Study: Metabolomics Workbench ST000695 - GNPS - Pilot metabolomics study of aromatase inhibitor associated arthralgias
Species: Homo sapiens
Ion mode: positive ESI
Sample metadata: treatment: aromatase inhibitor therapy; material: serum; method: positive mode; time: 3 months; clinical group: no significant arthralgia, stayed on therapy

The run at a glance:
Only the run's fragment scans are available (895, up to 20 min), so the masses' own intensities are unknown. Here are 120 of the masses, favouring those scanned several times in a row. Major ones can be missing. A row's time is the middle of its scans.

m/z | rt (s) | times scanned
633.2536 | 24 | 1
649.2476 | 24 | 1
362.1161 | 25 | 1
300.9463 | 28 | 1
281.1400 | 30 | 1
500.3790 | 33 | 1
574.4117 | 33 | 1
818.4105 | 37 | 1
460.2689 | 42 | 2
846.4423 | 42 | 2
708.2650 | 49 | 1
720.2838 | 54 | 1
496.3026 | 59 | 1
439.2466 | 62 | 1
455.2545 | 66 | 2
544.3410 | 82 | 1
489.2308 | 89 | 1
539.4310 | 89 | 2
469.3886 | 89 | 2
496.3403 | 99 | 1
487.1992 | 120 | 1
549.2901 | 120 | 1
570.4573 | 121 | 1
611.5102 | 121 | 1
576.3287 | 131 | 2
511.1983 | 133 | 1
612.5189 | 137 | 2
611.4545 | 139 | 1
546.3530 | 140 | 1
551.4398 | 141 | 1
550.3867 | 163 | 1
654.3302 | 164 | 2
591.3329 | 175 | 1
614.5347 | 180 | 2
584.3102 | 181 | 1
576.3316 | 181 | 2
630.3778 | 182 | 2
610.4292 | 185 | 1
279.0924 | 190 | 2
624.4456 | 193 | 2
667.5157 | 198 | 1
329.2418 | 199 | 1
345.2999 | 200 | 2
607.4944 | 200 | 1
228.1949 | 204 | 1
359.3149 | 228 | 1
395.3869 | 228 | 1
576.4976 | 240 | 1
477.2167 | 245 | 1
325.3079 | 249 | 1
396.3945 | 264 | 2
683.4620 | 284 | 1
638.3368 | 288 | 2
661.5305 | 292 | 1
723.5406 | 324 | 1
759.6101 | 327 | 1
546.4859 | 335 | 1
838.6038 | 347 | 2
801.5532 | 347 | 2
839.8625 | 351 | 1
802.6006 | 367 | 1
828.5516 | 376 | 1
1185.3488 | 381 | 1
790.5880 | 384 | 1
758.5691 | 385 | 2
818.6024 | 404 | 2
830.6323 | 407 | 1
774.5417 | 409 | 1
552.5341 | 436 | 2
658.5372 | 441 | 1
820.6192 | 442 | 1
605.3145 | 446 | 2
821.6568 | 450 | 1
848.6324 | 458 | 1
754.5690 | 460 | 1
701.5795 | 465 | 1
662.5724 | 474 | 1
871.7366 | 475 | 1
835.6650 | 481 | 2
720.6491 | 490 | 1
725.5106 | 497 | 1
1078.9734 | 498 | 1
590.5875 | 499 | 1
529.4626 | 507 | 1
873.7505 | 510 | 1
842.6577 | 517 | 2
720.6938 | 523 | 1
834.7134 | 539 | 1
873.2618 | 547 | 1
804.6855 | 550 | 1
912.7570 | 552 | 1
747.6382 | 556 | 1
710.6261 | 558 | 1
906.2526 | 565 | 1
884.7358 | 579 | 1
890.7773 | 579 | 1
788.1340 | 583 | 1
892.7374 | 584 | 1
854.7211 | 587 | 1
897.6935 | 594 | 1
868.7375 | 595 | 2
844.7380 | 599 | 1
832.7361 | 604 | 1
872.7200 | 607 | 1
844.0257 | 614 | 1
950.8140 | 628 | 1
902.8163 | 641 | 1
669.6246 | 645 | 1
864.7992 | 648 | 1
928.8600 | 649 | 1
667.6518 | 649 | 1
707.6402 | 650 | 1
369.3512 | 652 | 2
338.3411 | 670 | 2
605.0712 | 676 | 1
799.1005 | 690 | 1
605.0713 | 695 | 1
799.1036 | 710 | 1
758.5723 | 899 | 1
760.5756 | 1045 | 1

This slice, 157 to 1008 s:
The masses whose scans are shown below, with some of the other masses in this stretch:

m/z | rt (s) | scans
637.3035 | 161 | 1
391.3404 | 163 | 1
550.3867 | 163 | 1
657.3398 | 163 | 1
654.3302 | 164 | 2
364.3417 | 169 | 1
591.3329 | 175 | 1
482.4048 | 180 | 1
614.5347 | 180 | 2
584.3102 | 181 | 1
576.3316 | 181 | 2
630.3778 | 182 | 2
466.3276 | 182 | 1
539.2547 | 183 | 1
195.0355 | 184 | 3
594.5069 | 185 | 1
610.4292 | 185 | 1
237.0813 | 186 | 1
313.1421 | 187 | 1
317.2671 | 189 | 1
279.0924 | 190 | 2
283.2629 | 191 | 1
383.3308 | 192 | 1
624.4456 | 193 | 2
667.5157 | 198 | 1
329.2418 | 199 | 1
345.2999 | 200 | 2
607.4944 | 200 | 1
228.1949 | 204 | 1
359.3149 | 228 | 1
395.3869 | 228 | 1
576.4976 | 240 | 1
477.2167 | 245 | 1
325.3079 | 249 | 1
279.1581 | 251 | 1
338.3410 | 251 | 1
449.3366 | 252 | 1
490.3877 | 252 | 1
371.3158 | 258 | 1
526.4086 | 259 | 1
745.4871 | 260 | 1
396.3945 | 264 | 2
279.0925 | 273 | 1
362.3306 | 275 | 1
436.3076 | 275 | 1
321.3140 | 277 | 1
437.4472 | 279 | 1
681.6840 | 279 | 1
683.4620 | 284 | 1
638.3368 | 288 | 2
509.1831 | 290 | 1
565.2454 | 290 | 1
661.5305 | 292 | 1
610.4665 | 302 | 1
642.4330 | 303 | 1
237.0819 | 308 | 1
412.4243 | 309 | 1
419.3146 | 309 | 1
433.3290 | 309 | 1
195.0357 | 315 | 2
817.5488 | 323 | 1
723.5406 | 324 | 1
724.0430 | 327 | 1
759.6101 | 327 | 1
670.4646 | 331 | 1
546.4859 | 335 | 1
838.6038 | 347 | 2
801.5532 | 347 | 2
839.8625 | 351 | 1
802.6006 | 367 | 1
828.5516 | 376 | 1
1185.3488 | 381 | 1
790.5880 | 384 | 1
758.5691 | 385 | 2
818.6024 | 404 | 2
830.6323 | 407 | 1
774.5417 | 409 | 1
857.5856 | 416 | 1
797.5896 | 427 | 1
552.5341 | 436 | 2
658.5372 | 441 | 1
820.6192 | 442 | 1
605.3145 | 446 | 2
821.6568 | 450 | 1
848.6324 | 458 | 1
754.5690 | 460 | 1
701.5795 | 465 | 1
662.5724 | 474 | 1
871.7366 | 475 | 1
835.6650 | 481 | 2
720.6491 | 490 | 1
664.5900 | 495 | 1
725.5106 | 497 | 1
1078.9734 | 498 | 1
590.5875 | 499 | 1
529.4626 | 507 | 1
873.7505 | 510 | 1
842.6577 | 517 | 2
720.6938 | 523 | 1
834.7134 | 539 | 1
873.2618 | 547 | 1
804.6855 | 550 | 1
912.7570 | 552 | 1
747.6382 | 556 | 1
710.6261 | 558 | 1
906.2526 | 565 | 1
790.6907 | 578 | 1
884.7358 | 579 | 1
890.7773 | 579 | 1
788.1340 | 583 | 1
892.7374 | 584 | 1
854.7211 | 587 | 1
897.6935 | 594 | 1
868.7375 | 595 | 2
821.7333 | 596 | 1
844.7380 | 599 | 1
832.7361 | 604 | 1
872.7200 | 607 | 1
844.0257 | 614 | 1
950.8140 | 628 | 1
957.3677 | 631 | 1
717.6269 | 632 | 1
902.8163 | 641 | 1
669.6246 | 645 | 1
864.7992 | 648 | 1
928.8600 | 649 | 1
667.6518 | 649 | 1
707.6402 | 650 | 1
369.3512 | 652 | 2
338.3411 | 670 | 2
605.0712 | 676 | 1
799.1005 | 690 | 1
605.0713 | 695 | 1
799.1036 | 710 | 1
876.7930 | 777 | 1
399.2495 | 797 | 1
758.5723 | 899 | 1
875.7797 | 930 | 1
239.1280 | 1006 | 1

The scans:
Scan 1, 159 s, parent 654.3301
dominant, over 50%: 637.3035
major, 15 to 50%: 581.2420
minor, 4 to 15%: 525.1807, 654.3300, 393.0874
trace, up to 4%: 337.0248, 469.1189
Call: [M+NH4]+ of C33H50O8P2; best candidate, uncertain: CC(C)(C)c1ccc(OP2(=O)OCC3(CO2)COP(=O)(Oc2ccc(C(C)(C)C)cc2C(C)(C)C)OC3)c(C(C)(C)C)c1.
Peaks: 393.0874 = C15H23O8P2+; 525.1807 = C25H35O8P2+ loss of C8H19N; 581.2420 = C29H43O8P2+ loss of C4H11N; 637.3035 = C33H51O8P2+ loss of NH3; 654.3300 = precursor
Possible structures for C33H50O8P2 [M+NH4]+ (probability): CC(C)(C)c1ccc(OP2(=O)OCC3(CO2)COP(=O)(Oc2ccc(C(C)(C)C)cc2C(C)(C)C)OC3)c(C(C)(C)C)c1, p=63%; other, p=37%

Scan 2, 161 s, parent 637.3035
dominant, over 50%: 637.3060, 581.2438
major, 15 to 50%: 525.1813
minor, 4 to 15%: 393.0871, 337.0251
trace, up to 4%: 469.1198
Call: Elutes with scan 1, and the two masses fit one molecule, C33H50O8P2, as [M+NH4]+ there and [M+H]+ here. The ion is then C33H51O8P2+.
Peaks: 393.0871 = C15H23O8P2+; 469.1198 = C21H27O8P2+ loss of C12H24; 525.1813 = C25H35O8P2+ loss of C8H16; 581.2438 = C29H43O8P2+ loss of C4H8; 637.3060 = precursor

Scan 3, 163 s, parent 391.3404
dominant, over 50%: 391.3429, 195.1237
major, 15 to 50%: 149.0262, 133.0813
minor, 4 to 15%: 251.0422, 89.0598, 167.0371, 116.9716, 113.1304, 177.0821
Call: Ion formula probably C22H47O5+. This ion alone may not settle the call.

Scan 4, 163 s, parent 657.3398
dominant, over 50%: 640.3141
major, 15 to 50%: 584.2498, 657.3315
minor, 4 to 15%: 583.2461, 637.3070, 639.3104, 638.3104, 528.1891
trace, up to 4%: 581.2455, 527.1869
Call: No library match. Formula candidates: C40H48F2N2O2P+, score 0.09; C32H53N2O10S+, score 0.08. Mass differences fit NH3 to 640.3141.

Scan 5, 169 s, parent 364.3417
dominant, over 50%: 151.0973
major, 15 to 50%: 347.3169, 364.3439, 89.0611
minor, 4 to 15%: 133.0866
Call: [M+NH4]+ of C20H42O4; probably 2-[2-(2-tetradecoxyethoxy)ethoxy]ethanol, CCCCCCCCCCCCCCOCCOCCOCCO or a near isomer.
Peaks: 151.0973 = C6H15O4+; 347.3169 = C20H43O4+ loss of NH3; 364.3439 = precursor

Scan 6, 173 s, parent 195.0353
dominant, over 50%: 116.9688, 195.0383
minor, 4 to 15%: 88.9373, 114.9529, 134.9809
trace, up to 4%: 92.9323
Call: Likely inorganic or metal-containing ion.

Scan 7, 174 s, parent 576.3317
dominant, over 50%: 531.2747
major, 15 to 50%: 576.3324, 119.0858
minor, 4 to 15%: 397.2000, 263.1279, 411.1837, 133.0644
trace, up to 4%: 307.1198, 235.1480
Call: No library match. Formula candidates: C35H46NO6+, score 0.45. Mass differences fit C2H7N to 531.2747. By mass alone: 119.0858 C9H11+.

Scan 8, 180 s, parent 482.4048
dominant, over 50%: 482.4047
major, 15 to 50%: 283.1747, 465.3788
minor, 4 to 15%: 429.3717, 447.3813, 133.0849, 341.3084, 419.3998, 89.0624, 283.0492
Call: C25H56NO7+; most likely C25H52O7 as [M+NH4]+. No structure assigned. Likely class: Organooxygen compounds. A better scan would help confirm this.
Peaks: 283.1747 = C12H27O7+ loss of C13H29N; 465.3788 = C25H53O7+ loss of NH3; 482.4047 = precursor
Possible structures for C25H52O7 [M+NH4]+ (probability): CCCCCCCCCCCCCOCCOCCOCCOCCOCCOCCO, p=18%; CCCCCCCCCCCC(C)OCCOCCOCCOCCOCCOCCO (in silico), p=8%; other, p=74%

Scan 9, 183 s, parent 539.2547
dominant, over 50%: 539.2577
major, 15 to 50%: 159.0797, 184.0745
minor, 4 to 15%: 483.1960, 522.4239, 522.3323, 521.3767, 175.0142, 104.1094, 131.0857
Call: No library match. Formula: undetermined. Mass differences fit C4H8 to 483.1960. By mass alone: 131.0857 C10H11+.

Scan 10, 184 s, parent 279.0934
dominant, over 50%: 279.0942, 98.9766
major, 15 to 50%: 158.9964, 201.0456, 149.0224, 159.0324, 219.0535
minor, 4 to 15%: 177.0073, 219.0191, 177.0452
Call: Composition C18H16OP+; not identified further. Some main peaks are unassigned, so the spectrum may be mixed.

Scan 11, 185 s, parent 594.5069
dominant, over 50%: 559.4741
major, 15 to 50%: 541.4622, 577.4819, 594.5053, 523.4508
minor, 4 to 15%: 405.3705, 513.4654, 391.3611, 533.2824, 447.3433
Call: C36H68NO5+; most likely C36H64O5 as [M+NH4]+. No structure assigned.
Peaks: 513.4654 = C35H61O2+; 523.4508 = C36H59O2+; 541.4622 = C36H61O3+ loss of 2 H2O + NH3; 559.4741 = C36H63O4+ loss of H2O + NH3; 577.4819 = C36H65O5+ loss of NH3; 594.5053 = precursor

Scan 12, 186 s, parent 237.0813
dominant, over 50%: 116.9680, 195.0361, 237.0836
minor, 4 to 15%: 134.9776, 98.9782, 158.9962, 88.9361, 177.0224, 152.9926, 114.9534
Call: Likely inorganic or metal-containing ion.

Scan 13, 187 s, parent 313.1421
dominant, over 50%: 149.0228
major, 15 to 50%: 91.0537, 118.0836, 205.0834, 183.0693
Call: [M+H]+ of C19H20O4; probably Benzyl butyl phthalate, CCCCOC(=O)c1ccccc1C(=O)OCc1ccccc1 or a near isomer. Likely class: Benzene and substituted derivatives.
Peaks: 91.0537 = C7H7+; 149.0228 = C8H5O3+ loss of C11H16O
Possible structures for C19H20O4 [M+H]+ (probability): Benzyl butyl phthalate, CCCCOC(=O)c1ccccc1C(=O)OCc1ccccc1, p=44%; other, p=56%

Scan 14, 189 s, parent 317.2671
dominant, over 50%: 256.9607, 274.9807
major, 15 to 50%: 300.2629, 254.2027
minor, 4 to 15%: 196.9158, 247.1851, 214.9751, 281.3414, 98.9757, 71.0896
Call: Ion formula probably C18H37O4+. A better scan would help confirm this. Some main peaks are unassigned, so the spectrum may be mixed.

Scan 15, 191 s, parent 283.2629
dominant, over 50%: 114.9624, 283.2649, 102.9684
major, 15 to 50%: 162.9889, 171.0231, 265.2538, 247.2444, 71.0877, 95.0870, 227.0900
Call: Composition C18H35O2+; not identified further. Some main peaks are unassigned, so the spectrum may be mixed.

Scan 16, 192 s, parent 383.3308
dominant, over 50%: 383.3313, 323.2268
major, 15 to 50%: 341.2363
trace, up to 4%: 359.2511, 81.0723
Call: Ion formula probably C27H43O+. The call may need more than this one scan. Some main peaks are unassigned, so the spectrum may be mixed.

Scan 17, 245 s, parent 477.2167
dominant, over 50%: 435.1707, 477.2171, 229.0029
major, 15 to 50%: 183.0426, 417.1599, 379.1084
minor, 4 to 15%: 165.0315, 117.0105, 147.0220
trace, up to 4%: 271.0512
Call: Ion formula probably C22H39O7P2+. Likely class: Benzene and substituted derivatives.
Peaks: 147.0220 = C5H8O3P+; 165.0315 = C5H10O4P+; 229.0029 = C5H11O6P2+; 379.1084 = C15H25O7P2+ loss of C7H14; 417.1599 = C19H31O6P2+ loss of C3H8O; 435.1707 = C19H33O7P2+ loss of C3H6; 477.2171 = precursor

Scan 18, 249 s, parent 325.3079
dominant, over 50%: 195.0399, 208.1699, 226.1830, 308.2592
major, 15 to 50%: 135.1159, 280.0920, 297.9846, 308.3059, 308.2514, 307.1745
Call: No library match. Formula: undetermined.

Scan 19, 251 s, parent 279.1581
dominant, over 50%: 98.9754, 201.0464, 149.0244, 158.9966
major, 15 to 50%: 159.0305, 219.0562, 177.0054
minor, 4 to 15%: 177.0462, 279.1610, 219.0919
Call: Ion formula probably C16H23O4+. Possibly formed in the source. Some main peaks are unassigned, so the spectrum may be mixed.

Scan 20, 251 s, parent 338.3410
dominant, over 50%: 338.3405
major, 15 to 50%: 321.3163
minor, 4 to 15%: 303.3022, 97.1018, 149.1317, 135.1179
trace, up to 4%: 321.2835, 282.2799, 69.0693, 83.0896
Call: C22H44NO+; most likely C22H43NO as [M+H]+. No structure assigned.
Peaks: 69.0693 = C5H9+; 97.1018 = C7H13+; 135.1179 = C10H15+; 149.1317 = C11H17+; 282.2799 = C18H36NO+ loss of C4H8; 321.3163 = C22H41O+ loss of NH3; 338.3405 = precursor

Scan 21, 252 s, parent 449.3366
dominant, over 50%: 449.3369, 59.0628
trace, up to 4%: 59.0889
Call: Ion formula probably C26H45N2O4+. This ion alone may not settle the call.

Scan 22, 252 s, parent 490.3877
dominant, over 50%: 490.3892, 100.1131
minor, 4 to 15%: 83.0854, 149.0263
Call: Ion formula probably C30H52NO4+.
Peaks: 83.0854 = C6H11+; 100.1131 = C6H14N+; 490.3892 = precursor

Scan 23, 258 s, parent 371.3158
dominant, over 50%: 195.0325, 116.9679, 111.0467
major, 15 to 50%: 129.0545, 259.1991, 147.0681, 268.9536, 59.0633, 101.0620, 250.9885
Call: Ion formula probably C22H43O4+. A better scan would help confirm this. Some main peaks are unassigned, so the spectrum may be mixed.

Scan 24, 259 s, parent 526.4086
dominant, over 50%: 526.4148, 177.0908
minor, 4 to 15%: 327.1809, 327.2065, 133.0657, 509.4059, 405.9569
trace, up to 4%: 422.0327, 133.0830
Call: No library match. Formula candidates: C30H56NO6+, score 0.63. If C30H56NO6+: assigned ions: 327.1809 C17H27O6+, 177.0908 C11H13O2+, 133.0657 C9H9O+.

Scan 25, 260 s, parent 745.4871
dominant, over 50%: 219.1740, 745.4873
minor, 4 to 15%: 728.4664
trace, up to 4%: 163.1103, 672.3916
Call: [M+NH4]+ of C44H61N3O6; best candidate, uncertain: CC(C)(C)c1cc(Cn2c(=O)n(Cc3cc(C(C)(C)C)c(O)c(C(C)(C)C)c3)c(=O)n(Cc3cc(C(C)(C)C)c(O)c(C(C)(C)C)c3)c2=O)ccc1O. Likely class: Benzene and substituted derivatives.
Peaks: 219.1740 = C15H23O+; 728.4664 = C44H62N3O6+ loss of NH3; 745.4873 = precursor
Possible structures for C44H61N3O6 [M+NH4]+ (probability): CC(C)(C)c1cc(Cn2c(=O)n(Cc3cc(C(C)(C)C)c(O)c(C(C)(C)C)c3)c(=O)n(Cc3cc(C(C)(C)C)c(O)c(C(C)(C)C)c3)c2=O)ccc1O, p=67%; other, p=33%

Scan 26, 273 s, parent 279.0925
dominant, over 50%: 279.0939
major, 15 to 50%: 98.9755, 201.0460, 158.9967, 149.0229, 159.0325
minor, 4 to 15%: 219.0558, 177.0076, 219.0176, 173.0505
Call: Composition C18H16OP+; not identified further. Some main peaks are unassigned, so the spectrum may be mixed.

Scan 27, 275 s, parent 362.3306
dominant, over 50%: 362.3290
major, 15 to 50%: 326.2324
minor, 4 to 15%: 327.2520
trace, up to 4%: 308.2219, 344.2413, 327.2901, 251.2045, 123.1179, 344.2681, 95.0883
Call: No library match. Formula: undetermined. By mass alone: 123.1179 C9H15+.

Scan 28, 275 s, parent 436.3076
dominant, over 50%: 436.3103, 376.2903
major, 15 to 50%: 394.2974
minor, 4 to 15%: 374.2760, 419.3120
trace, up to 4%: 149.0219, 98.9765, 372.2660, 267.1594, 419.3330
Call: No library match. Formula candidates: C22H46NO5S+, score 0.43. Mass differences fit C2H2O to 394.2974, C2H4O2 to 376.2903.

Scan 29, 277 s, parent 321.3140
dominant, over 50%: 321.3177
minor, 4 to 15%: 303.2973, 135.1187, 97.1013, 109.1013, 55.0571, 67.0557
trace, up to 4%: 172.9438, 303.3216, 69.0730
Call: Composition C22H41O+; not identified further. A better scan would help confirm this.

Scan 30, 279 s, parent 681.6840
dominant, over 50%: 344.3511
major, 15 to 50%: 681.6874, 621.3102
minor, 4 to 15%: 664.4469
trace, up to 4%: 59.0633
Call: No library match. Formula candidates: C43H89N2O3+, score 0.44.

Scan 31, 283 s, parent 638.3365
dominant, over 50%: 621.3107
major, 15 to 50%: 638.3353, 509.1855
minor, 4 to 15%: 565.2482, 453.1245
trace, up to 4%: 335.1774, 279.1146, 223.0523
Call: Ion formula probably C33H54NO7P2+.
Peaks: 453.1245 = C21H27O7P2+ loss of C12H27N; 509.1855 = C25H35O7P2+ loss of C8H19N; 565.2482 = C29H43O7P2+ loss of C4H11N; 621.3107 = C33H51O7P2+ loss of NH3; 638.3353 = precursor
Possible structures for C33H50O7P2 [M+NH4]+ (probability): CC(C)(C)c1ccc(OP2OCC3(CO2)COP(=O)(Oc2ccc(C(C)(C)C)cc2C(C)(C)C)OC3)c(C(C)(C)C)c1, p=39%; other, p=61%

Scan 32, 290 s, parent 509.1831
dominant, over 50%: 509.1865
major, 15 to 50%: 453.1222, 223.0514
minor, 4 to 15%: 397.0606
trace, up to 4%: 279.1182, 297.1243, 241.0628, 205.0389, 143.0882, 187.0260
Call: Likely metal adduct ion.

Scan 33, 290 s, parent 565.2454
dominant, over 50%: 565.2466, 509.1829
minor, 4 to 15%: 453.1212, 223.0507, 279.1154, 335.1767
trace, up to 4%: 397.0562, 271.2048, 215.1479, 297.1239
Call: Ion formula probably C29H43O7P2+.
Peaks: 223.0507 = C4H17O6P2+; 271.2048 = C19H27O+; 279.1154 = C15H20O3P+; 453.1212 = C21H27O7P2+ loss of C8H16; 509.1829 = C25H35O7P2+ loss of C4H8; 565.2466 = precursor

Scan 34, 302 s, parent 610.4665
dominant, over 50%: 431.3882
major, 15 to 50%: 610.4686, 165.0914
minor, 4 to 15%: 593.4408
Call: [M+NH4]+ of C35H60O7; a weak lead is Cc1c(C)c2c(c(C)c1OC1OC(CO)C(O)C(O)C1O)CCC(C)(CCCC(C)CCCC(C)CCCC(C)C)O2 or something close to it. Likely class: Prenol lipids.
Peaks: 165.0914 = C10H13O2+; 431.3882 = C29H51O2+ loss of C6H13NO5; 593.4408 = C35H61O7+ loss of NH3; 610.4686 = precursor

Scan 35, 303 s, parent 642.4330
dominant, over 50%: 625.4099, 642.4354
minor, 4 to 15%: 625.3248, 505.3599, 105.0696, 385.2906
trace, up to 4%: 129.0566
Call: Ion formula probably C38H60NO7+.
Peaks: 105.0696 = C8H9+; 625.4099 = C38H57O7+ loss of NH3; 642.4354 = precursor
Possible structures for C38H56O7 [M+NH4]+ (probability): CCCCCCCCCCCCCCCC(=O)OCC(O)C1OC(c2ccc(C)cc2)OC2COC(c3ccc(C)cc3)OC21 (in silico), p=10%; other, p=90%

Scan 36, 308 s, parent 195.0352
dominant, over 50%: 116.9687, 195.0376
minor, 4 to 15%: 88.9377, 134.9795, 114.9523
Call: Likely inorganic or metal-containing ion.

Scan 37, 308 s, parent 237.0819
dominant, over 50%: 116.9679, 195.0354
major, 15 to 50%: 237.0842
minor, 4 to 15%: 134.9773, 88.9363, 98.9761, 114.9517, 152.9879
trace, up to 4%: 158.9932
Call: Likely inorganic or metal-containing ion.

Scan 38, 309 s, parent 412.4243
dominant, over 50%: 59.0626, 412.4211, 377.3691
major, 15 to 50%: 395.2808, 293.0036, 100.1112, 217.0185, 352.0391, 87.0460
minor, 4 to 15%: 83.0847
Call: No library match. Formula: undetermined. By mass alone: 100.1112 C6H14N+, 83.0847 C6H11+.

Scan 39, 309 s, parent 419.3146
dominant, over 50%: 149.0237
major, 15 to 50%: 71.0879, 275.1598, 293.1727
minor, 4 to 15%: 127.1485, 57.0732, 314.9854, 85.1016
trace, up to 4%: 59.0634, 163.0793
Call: [M+H]+ of C26H42O4; a weak lead is Diisononyl phthalate, CC(C)CCCCCCOC(=O)c1ccccc1C(=O)OCCCCCCC(C)C or something close to it. The call may need more than this one scan.
Peaks: 85.1016 = C6H13+; 127.1485 = C9H19+; 149.0237 = C8H5O3+
Possible structures for C26H42O4 [M+H]+ (probability): Diisononyl phthalate, CC(C)CCCCCCOC(=O)c1ccccc1C(=O)OCCCCCCC(C)C, p=34%; Bis(3,5,5-trimethylhexyl) phthalate, CC(CCOC(=O)c1ccccc1C(=O)OCCC(C)CC(C)(C)C)CC(C)(C)C, p=4%; other, p=62%

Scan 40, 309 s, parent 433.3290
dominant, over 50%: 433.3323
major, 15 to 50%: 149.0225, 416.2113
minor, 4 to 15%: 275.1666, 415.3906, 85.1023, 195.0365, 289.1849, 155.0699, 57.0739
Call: Composition C27H45O4+; not identified further. A better scan would help confirm this.

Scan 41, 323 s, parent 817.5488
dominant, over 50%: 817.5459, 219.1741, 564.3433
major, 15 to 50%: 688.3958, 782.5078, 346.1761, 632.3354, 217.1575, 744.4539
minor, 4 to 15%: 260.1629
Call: C48H73N4O7+; most likely C48H69N3O7 as [M+NH4]+. No structure assigned. Likely class: Benzene and substituted derivatives.
Peaks: 217.1575 = C13H19N3+•; 219.1741 = C15H23O+; 346.1761 = C18H24N3O4+; 564.3433 = C33H46N3O5+; 632.3354 = C36H46N3O7+ loss of C12H27N; 688.3958 = C40H54N3O7+ loss of C8H19N; 782.5078 = C48H68N3O6+ loss of H2O + NH3; 817.5459 = precursor
Possible structures for C48H69N3O7 [M+NH4]+ (probability): CC(C)(C)c1cc(Cn2c(=O)n(Cc3cc(C(C)(C)C)c(O)c(C(C)(C)C)c3)c(=O)n(C(O)c3cc(C(C)(C)C)c(O)c(C(C)(C)C)c3)c2=O)cc(C(C)(C)C)c1O (in silico), p=12%; CC(C)(C)c1cc(Cn2c(=O)n(Cc3cc(C(C)(C)C)c(O)c(C(C)(C)C)c3)c(=O)n(Cc3cc(C(C)(C)C)c(O)c(C(C)(C)CO)c3)c2=O)cc(C(C)(C)C)c1O (in silico), p=4%; other, p=84%

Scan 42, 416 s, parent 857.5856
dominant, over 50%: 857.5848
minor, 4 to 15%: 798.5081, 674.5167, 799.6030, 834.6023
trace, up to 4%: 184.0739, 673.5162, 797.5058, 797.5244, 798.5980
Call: A weak lead: PC 40:6, C48H84NO8P, [M+Na]+. The selected precursor is its M+1 isotope peak.

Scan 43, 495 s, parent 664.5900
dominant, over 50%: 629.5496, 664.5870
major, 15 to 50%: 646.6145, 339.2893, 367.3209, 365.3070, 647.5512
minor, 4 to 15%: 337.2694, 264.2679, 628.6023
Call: Lipid: DG 38:3 (C41H74O5, [M+NH4]+).
Peaks: 264.2679 = C18H34N+; 339.2893 = C21H39O3+; 365.3070 = C23H41O3+; 367.3209 = C23H43O3+; 629.5496 = C41H73O4+ loss of H2O + NH3; 664.5870 = precursor

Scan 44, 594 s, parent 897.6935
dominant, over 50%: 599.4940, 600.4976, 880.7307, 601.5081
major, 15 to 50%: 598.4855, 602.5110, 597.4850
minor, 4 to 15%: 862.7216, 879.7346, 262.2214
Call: Composition C57H94NaO6+; not identified further. This ion alone may not settle the call.

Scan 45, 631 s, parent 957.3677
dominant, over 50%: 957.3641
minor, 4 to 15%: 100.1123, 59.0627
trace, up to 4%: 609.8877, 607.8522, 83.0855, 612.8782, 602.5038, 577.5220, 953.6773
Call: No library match. Formula: undetermined. By mass alone: 100.1123 C6H14N+, 83.0855 C6H11+.

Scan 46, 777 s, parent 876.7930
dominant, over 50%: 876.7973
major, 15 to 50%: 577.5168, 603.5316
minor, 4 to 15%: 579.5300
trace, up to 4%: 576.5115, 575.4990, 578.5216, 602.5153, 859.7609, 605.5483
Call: C55H102O6, seen as [M+NH4]+: TG 52:2. Only the total of carbons and double bonds is known.
Peaks: 577.5168 = C37H69O4+; 605.5483 = C39H73O4+; 876.7973 = precursor

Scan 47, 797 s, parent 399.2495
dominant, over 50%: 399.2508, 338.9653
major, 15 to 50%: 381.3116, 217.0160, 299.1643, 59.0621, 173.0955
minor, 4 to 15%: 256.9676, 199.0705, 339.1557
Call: Ion formula probably C18H40O7P+.

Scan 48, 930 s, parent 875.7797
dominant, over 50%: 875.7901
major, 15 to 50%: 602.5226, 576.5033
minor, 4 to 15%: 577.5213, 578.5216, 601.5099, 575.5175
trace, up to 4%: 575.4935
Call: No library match. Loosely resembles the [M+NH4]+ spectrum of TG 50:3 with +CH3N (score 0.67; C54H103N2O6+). Formula: undetermined.

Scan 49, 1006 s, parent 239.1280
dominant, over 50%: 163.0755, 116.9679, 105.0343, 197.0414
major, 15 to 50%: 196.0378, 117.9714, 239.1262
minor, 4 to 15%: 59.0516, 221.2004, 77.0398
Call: C13H19O4+; most likely C13H18O4 as [M+H]+. No structure assigned.

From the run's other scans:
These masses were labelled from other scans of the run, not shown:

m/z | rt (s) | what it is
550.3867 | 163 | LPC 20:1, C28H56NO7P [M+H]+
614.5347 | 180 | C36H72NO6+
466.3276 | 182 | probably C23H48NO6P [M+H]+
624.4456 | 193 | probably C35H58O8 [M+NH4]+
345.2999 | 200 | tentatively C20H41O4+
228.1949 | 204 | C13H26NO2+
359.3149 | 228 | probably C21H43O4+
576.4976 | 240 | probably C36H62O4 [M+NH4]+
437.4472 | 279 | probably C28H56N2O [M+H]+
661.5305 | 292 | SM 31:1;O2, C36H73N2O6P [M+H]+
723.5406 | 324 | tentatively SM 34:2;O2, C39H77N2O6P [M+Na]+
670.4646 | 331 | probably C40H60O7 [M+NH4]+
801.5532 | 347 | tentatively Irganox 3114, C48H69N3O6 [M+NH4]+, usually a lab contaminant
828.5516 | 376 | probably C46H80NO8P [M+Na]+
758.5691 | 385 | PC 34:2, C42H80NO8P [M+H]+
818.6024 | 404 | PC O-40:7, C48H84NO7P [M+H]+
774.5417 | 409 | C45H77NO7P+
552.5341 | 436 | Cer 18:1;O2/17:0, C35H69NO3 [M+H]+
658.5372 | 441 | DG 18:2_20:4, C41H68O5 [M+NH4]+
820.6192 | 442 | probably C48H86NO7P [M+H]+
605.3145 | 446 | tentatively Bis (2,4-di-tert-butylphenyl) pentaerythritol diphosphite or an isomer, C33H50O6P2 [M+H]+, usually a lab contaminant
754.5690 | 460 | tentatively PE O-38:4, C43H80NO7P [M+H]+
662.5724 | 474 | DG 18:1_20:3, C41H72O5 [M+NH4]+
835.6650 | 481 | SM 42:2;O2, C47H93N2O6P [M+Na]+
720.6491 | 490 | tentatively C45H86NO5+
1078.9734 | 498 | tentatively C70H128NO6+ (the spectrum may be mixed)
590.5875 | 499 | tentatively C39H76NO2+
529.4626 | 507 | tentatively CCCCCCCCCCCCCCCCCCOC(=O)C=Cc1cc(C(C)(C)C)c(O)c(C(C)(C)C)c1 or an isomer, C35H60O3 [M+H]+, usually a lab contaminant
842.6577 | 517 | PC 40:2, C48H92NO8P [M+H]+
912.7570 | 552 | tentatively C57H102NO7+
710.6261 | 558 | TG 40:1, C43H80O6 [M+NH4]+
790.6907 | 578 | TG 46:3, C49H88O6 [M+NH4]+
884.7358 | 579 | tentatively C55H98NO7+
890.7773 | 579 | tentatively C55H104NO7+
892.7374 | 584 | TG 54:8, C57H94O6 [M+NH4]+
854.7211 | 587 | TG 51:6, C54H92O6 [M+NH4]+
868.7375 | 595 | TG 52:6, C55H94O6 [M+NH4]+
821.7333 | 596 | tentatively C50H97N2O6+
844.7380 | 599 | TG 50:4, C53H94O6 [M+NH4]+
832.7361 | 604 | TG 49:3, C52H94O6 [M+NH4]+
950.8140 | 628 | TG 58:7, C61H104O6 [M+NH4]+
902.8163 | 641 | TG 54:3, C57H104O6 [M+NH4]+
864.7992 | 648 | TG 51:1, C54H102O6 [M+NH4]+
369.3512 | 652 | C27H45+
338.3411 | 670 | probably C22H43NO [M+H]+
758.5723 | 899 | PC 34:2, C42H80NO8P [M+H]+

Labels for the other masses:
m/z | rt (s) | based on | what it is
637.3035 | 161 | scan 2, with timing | probably [M+H]+ of the molecule that gives 654.3302 (C33H50O8P2), usually a lab contaminant
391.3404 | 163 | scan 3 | tentatively C22H47O5+
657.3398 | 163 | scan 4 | unknown
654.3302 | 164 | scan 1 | tentatively CC(C)(C)c1ccc(OP2(=O)OCC3(CO2)COP(=O)(Oc2ccc(C(C)(C)C)cc2C(C)(C)C)OC3)c(C(C)(C)C)c1, C33H50O8P2 [M+NH4]+, usually a lab contaminant
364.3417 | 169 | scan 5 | likely 2-[2-(2-tetradecoxyethoxy)ethoxy]ethanol or an isomer, C20H42O4 [M+NH4]+, usually a lab contaminant
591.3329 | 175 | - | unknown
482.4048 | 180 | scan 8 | probably C25H52O7 [M+NH4]+
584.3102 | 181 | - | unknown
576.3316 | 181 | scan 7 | unknown
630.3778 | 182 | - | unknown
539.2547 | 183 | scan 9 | unknown
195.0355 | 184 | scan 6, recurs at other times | probably an inorganic or metal-containing ion (perhaps background, or a peak's tail)
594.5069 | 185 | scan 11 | probably C36H64O5 [M+NH4]+
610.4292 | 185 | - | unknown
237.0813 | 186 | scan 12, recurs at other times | probably an inorganic or metal-containing ion (perhaps background, or a peak's tail)
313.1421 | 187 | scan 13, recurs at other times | likely Benzyl butyl phthalate or an isomer, C19H20O4 [M+H]+, usually a lab contaminant (perhaps background, or a peak's tail)
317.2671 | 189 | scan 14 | tentatively C18H37O4+ (the spectrum may be mixed)
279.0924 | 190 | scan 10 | probably C18H16OP+ (the spectrum may be mixed)
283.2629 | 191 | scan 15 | probably C18H35O2+ (the spectrum may be mixed)
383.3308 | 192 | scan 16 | tentatively C27H43O+ (the spectrum may be mixed)
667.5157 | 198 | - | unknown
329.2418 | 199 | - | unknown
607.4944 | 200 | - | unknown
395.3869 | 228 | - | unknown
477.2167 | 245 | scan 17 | tentatively C22H39O7P2+
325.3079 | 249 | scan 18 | unknown
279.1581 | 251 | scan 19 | tentatively C16H23O4+ (the spectrum may be mixed)
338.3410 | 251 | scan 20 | probably C22H43NO [M+H]+
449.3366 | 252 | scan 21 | tentatively C26H45N2O4+
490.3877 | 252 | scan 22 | tentatively C30H52NO4+
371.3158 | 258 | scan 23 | tentatively C22H43O4+ (the spectrum may be mixed)
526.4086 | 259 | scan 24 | unknown
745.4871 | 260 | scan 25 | tentatively CC(C)(C)c1cc(Cn2c(=O)n(Cc3cc(C(C)(C)C)c(O)c(C(C)(C)C)c3)c(=O)n(Cc3cc(C(C)(C)C)c(O)c(C(C)(C)C)c3)c2=O)ccc1O, C44H61N3O6 [M+NH4]+, usually a lab contaminant
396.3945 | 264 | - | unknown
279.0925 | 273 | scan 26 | probably C18H16OP+ (the spectrum may be mixed)
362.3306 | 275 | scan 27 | unknown
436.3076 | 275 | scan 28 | unknown
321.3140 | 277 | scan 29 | probably C22H41O+
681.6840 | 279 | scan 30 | unknown
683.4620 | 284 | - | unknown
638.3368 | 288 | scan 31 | tentatively C33H54NO7P2+
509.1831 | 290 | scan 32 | probably a metal adduct ion
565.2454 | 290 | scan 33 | tentatively C29H43O7P2+
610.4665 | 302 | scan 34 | tentatively Cc1c(C)c2c(c(C)c1OC1OC(CO)C(O)C(O)C1O)CCC(C)(CCCC(C)CCCC(C)CCCC(C)C)O2 or an isomer, C35H60O7 [M+NH4]+
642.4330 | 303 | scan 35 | tentatively C38H60NO7+
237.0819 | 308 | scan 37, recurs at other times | probably an inorganic or metal-containing ion (perhaps background, or a peak's tail)
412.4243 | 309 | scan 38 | unknown
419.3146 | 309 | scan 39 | tentatively Diisononyl phthalate or an isomer, C26H42O4 [M+H]+, usually a lab contaminant
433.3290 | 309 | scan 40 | probably C27H45O4+
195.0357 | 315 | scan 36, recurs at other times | probably an inorganic or metal-containing ion (perhaps background, or a peak's tail)
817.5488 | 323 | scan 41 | probably C48H69N3O7 [M+NH4]+
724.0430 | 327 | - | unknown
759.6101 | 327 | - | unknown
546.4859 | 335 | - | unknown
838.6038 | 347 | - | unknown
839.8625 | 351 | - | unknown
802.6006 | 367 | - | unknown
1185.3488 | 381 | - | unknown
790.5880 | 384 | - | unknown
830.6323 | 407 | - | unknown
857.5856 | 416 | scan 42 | perhaps an isotope peak of C48H84NNaO8P+
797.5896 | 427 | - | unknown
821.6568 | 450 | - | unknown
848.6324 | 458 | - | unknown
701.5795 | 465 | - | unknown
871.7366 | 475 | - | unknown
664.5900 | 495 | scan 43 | DG 38:3, C41H74O5 [M+NH4]+
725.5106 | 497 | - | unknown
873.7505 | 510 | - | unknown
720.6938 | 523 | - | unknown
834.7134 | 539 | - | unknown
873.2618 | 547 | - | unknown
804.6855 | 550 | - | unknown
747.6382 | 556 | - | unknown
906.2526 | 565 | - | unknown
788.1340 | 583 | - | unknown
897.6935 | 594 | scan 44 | probably C57H94NaO6+
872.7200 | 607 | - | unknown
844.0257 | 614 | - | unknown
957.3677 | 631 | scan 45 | unknown
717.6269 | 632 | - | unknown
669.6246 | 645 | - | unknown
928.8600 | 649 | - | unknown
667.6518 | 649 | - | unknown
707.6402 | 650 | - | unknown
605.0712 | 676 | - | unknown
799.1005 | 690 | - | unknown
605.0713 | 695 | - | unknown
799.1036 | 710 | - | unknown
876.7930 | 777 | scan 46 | putatively TG 52:2, C55H102O6 [M+NH4]+
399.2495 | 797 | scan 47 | tentatively C18H40O7P+
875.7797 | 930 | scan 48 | unknown
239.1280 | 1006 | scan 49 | probably C13H18O4 [M+H]+

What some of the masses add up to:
- At 164 s, 2 masses probably come from one molecule, tentatively CC(C)(C)c1ccc(OP2(=O)OCC3(CO2)COP(=O)(Oc2ccc(C(C)(C)C)cc2C(C)(C)C)OC3)c(C(C)(C)C)c1 (C33H50O8P2), usually a lab contaminant: 654.3302 [M+NH4]+ and 637.3035 [M+H]+.